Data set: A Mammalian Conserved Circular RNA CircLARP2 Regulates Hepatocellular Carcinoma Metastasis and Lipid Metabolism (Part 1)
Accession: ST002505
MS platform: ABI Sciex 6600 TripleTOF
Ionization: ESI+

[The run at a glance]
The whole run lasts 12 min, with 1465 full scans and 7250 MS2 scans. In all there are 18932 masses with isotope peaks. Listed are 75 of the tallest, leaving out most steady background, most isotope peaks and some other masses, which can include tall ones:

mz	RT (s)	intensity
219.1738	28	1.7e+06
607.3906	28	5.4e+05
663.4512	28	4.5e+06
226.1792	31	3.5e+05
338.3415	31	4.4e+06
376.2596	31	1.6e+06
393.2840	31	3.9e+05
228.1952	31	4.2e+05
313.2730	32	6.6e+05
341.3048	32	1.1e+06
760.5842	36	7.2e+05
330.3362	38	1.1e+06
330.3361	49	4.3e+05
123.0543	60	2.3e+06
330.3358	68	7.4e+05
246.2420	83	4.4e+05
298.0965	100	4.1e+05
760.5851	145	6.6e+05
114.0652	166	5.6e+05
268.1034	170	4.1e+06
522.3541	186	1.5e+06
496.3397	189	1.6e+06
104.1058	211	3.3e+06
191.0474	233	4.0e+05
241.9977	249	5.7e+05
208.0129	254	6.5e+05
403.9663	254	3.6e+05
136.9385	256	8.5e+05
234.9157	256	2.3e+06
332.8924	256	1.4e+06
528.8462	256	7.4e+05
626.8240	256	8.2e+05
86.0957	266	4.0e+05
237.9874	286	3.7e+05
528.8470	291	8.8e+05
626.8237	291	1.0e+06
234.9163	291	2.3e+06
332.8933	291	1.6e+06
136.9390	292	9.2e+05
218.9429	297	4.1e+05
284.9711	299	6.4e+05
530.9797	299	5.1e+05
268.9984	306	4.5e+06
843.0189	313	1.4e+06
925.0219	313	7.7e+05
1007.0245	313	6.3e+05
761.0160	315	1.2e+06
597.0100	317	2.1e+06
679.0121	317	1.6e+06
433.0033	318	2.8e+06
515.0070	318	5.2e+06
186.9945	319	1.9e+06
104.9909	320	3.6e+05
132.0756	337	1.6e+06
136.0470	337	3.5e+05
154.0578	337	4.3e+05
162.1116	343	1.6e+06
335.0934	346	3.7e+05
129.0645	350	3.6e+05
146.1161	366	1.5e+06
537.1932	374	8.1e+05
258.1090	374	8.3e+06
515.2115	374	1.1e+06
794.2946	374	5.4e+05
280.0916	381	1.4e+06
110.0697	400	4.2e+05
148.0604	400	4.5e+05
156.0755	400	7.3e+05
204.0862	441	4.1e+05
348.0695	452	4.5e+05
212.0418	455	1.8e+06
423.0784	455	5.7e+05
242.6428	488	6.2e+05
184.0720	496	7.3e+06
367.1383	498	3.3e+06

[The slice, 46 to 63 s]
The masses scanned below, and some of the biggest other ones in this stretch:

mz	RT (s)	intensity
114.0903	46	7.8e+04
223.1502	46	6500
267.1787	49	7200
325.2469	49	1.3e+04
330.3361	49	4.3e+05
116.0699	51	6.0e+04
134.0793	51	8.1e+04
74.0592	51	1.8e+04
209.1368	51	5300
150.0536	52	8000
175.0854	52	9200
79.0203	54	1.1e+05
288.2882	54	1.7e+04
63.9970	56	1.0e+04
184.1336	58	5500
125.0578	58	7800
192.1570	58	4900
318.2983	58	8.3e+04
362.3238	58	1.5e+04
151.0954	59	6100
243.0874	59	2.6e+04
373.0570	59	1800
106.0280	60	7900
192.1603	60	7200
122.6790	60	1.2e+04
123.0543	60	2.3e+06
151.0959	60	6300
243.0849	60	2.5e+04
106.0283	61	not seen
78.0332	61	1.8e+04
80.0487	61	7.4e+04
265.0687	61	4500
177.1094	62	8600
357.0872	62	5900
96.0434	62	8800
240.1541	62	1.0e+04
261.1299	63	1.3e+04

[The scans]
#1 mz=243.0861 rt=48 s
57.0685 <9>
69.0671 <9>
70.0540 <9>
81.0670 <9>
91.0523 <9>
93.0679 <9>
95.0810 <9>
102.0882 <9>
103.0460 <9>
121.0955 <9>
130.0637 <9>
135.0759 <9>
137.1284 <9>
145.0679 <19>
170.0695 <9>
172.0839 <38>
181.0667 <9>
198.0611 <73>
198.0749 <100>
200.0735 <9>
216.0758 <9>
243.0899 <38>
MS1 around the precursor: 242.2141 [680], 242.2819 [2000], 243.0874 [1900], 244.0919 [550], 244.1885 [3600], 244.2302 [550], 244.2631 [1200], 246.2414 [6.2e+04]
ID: Tentative composition C12H11N4O2+. This scan alone may not settle the call. Much of the strong signal is not assigned to this ion.

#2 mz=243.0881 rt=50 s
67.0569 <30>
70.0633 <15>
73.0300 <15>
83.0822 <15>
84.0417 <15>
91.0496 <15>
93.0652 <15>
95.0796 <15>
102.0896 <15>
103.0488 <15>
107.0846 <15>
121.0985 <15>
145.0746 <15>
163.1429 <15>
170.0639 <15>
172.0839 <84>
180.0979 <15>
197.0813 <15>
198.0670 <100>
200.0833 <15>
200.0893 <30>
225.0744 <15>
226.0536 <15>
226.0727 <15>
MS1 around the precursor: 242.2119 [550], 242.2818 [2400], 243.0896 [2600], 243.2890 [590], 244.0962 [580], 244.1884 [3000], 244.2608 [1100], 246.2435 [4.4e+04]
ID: Mass differences fit HNCO to 200.0833, CH3NO to 198.0670, CH2O2 to 197.0813, C6H8O6 to 67.0569. By mass alone: 103.0488 C3H7N2O2+. Formula: undetermined. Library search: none.

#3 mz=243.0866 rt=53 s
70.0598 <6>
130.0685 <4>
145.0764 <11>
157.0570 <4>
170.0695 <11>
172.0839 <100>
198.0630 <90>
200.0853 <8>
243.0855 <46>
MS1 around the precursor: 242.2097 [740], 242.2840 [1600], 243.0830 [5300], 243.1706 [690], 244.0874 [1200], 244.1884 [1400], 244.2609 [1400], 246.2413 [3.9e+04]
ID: Tentative composition C12H11N4O2+. This scan alone may not settle the call. Much of the strong signal is not assigned to this ion.

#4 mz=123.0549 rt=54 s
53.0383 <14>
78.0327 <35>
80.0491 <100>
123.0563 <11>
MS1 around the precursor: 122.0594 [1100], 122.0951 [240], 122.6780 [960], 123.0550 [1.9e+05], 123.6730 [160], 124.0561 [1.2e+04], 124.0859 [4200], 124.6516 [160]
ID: Fragment formulas: 80.0491 C5H6N+, 78.0327 C5H4N+, 53.0383 C4H5+. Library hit: Nicotinamide; C6H6N2O; [M+H]+; c1ccncc1C(=N)O. (Pyridines and derivatives)

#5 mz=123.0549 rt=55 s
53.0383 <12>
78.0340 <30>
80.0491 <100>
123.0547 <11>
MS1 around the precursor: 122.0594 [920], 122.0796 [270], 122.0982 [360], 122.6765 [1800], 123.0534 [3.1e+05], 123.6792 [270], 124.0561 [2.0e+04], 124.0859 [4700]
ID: Peaks explained: 80.0491 C5H6N+, 78.0340 C5H4N+, 53.0383 C4H5+. Putatively Nicotinamide (C6H6N2O, [M+H]+): N=C(O)c1cccnc1. Compound class: Pyridines and derivatives.

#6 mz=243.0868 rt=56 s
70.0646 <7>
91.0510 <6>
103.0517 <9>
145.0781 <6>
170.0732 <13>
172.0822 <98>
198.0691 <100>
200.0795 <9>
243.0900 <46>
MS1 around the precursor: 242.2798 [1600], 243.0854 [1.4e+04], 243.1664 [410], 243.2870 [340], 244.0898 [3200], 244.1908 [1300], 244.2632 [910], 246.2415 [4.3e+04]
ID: Tentative composition C12H11N4O2+. This scan alone may not settle the call. Much of the strong signal is not assigned to this ion.

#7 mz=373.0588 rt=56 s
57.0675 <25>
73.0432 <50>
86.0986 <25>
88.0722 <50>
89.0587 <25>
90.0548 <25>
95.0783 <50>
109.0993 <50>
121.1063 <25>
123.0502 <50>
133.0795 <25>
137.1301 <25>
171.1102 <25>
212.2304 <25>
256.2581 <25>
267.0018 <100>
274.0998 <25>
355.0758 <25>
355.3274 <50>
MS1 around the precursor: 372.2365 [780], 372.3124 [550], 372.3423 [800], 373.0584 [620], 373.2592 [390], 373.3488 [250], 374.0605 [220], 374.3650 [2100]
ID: By mass alone: 90.0548 C3H8NO2+, 89.0587 C4H9O2+. Possible markers: 89.0587 (polyethylene glycol unit). Formula: undetermined. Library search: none. The spectrum may be mixed.

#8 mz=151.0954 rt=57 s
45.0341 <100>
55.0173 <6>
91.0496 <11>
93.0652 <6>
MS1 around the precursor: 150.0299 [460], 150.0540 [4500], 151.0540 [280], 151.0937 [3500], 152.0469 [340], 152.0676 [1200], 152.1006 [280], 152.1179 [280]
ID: Peaks explained: 55.0173 C3H3O+, 45.0341 C2H5O+. [M+H]+ of C6H14O4; best candidate, uncertain: Triethylene glycol, OCCOCCOCCO. (p = 0.55).
Candidates for C6H14O4 [M+H]+, with the chance of each: Triethylene glycol, OCCOCCOCCO, p=0.55 | something else, p=0.45

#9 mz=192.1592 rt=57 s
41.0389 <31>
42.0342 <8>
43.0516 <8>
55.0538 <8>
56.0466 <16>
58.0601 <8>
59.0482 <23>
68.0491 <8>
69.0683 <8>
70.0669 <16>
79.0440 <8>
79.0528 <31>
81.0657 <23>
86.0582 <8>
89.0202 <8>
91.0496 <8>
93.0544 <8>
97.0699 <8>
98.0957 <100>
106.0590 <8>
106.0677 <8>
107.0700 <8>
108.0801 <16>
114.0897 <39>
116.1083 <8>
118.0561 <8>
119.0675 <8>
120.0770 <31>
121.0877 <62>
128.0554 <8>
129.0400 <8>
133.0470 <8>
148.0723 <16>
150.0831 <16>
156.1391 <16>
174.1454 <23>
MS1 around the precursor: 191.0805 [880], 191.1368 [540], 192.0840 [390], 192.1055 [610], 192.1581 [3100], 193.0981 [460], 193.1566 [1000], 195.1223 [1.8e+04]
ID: Mass differences fit 2 H2O to 156.1391. Fragment formulas: 114.0897 C6H12NO+, 98.0957 C6H12N+, 79.0528 C6H7+, 41.0389 C3H5+. [M+H]+ of C9H21NO3; best candidate, uncertain: Triisopropanolamine, CC(O)CN(CC(C)O)CC(C)O. (p = 0.56).
Candidates for C9H21NO3 [M+H]+, with the chance of each: Triisopropanolamine, CC(O)CN(CC(C)O)CC(C)O, p=0.56 | 1-[2-hydroxypropyl(2-methoxyethyl)amino]propan-2-ol, COCCN(CC(C)O)CC(C)O, p=0.04 | something else, p=0.40

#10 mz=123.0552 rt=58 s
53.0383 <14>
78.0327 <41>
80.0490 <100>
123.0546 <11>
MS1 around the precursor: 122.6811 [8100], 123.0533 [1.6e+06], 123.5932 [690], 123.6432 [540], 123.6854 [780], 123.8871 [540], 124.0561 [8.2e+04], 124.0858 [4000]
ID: Assigned product ions: 80.0490 C5H6N+, 78.0327 C5H4N+. [M+H]+, C6H6N2O, N=C(O)c1cccnc1, Nicotinamide [level 2]. Compound class: Organoheterocyclic compounds / Pyridines and derivatives.

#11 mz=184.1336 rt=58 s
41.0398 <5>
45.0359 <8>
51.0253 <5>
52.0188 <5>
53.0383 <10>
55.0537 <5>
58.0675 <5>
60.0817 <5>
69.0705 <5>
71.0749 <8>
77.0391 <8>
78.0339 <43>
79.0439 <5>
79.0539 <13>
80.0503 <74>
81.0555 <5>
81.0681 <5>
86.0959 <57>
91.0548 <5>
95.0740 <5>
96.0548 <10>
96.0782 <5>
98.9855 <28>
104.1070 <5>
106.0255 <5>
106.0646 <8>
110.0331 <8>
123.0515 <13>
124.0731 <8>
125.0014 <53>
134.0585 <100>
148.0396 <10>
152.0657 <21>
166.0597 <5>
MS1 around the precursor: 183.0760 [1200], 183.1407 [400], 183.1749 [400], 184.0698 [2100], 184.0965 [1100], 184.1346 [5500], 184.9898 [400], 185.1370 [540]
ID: Assigned product ions: 86.0959 C5H12N+, 80.0503 C5H6N+, 79.0539 C6H7+, 78.0339 C5H4N+, 77.0391 C6H5+, 53.0383 C4H5+. Likely formula C10H18NO2 ([M]+, ion C10H18NO2+). Much of the strong signal is not assigned to this ion.

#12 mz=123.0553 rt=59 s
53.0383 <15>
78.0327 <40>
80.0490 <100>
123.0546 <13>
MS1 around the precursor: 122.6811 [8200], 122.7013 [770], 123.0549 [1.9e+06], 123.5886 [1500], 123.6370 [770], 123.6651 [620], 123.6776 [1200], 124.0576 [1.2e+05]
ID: Assigned product ions: 80.0490 C5H6N+, 78.0327 C5H4N+. Nicotinamide, C6H6N2O, [M+H]+, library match (level 2). SMILES N=C(O)c1cccnc1. Compound class: Pyridines and derivatives.

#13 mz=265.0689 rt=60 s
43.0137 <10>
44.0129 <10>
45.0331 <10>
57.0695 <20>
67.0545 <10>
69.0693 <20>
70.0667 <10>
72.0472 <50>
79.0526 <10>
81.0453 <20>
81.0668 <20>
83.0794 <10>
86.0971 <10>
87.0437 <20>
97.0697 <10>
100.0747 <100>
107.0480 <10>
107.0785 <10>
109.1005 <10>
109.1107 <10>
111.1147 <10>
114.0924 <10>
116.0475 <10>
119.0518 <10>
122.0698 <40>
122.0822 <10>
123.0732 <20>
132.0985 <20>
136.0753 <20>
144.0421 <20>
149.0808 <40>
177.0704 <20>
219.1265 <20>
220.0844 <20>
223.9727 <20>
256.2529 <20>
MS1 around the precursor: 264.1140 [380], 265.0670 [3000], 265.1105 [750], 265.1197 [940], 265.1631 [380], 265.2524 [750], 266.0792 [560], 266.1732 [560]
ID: Ion formula C12H10N4NaO2+; adduct and structure open. Another ion of the same compound would help confirm this. The spectrum may be mixed.

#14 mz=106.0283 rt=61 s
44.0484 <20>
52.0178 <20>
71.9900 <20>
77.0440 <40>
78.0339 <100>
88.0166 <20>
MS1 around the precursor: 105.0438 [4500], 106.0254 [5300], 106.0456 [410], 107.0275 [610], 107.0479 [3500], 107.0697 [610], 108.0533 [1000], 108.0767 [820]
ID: Mass differences fit H2O to 88.0166, CO to 78.0339. Tentative composition C6H4NO+. Another ion of the same compound would help confirm this. (p = 0.87)

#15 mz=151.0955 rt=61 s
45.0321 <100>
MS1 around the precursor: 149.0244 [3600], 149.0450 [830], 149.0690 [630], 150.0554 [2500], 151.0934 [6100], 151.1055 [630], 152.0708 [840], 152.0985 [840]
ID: Likely Triethylene glycol, OCCOCCOCCO (C6H14O4, [M+H]+). (p = 0.75). Class: Organooxygen compounds.
Candidates for C6H14O4 [M+H]+, with the chance of each: Triethylene glycol, OCCOCCOCCO, p=0.75 | something else, p=0.25

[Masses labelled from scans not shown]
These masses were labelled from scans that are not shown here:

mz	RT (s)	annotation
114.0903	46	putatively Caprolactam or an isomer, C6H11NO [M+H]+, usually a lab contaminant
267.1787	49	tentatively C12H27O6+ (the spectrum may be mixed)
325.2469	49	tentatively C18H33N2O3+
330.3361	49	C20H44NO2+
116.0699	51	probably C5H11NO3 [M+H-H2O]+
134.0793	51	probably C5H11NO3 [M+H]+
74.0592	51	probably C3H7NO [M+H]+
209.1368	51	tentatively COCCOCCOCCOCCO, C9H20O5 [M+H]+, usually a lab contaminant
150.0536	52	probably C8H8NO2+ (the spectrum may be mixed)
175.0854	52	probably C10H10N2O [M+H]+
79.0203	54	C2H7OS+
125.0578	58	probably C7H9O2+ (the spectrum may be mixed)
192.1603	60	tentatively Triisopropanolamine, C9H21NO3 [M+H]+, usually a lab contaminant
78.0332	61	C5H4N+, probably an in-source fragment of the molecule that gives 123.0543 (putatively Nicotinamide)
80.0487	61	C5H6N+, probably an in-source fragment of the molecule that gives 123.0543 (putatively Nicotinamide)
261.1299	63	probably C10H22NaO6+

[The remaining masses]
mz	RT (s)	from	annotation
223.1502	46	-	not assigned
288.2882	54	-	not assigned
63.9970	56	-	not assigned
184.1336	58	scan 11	probably C10H18NO2 [M]+ (the spectrum may be mixed)
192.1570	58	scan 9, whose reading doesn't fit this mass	not assigned
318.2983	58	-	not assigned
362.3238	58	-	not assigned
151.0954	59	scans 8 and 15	likely Triethylene glycol, C6H14O4 [M+H]+, usually a lab contaminant
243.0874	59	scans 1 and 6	tentatively C12H11N4O2+ (the spectrum may be mixed)
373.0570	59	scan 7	not assigned
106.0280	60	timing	probably [M+H-NH3]+ of the molecule that gives 123.0543 (putatively Nicotinamide)
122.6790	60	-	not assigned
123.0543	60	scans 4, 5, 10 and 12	putatively Nicotinamide, C6H6N2O [M+H]+
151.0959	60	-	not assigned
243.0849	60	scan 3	tentatively C12H11N4O2+ (the spectrum may be mixed)
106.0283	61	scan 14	tentatively C6H4NO+ (not in the survey scan, so doubtful)
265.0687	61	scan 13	probably C12H10N4NaO2+ (the spectrum may be mixed)
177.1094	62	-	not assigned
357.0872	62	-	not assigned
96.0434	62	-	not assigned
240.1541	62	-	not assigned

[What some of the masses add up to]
- At 60 s, 4 masses probably come from one molecule, putatively Nicotinamide (C6H6N2O): 123.0543 [M+H]+, 106.0280 [M+H-NH3]+, 78.0332 fragment and 80.0487 fragment.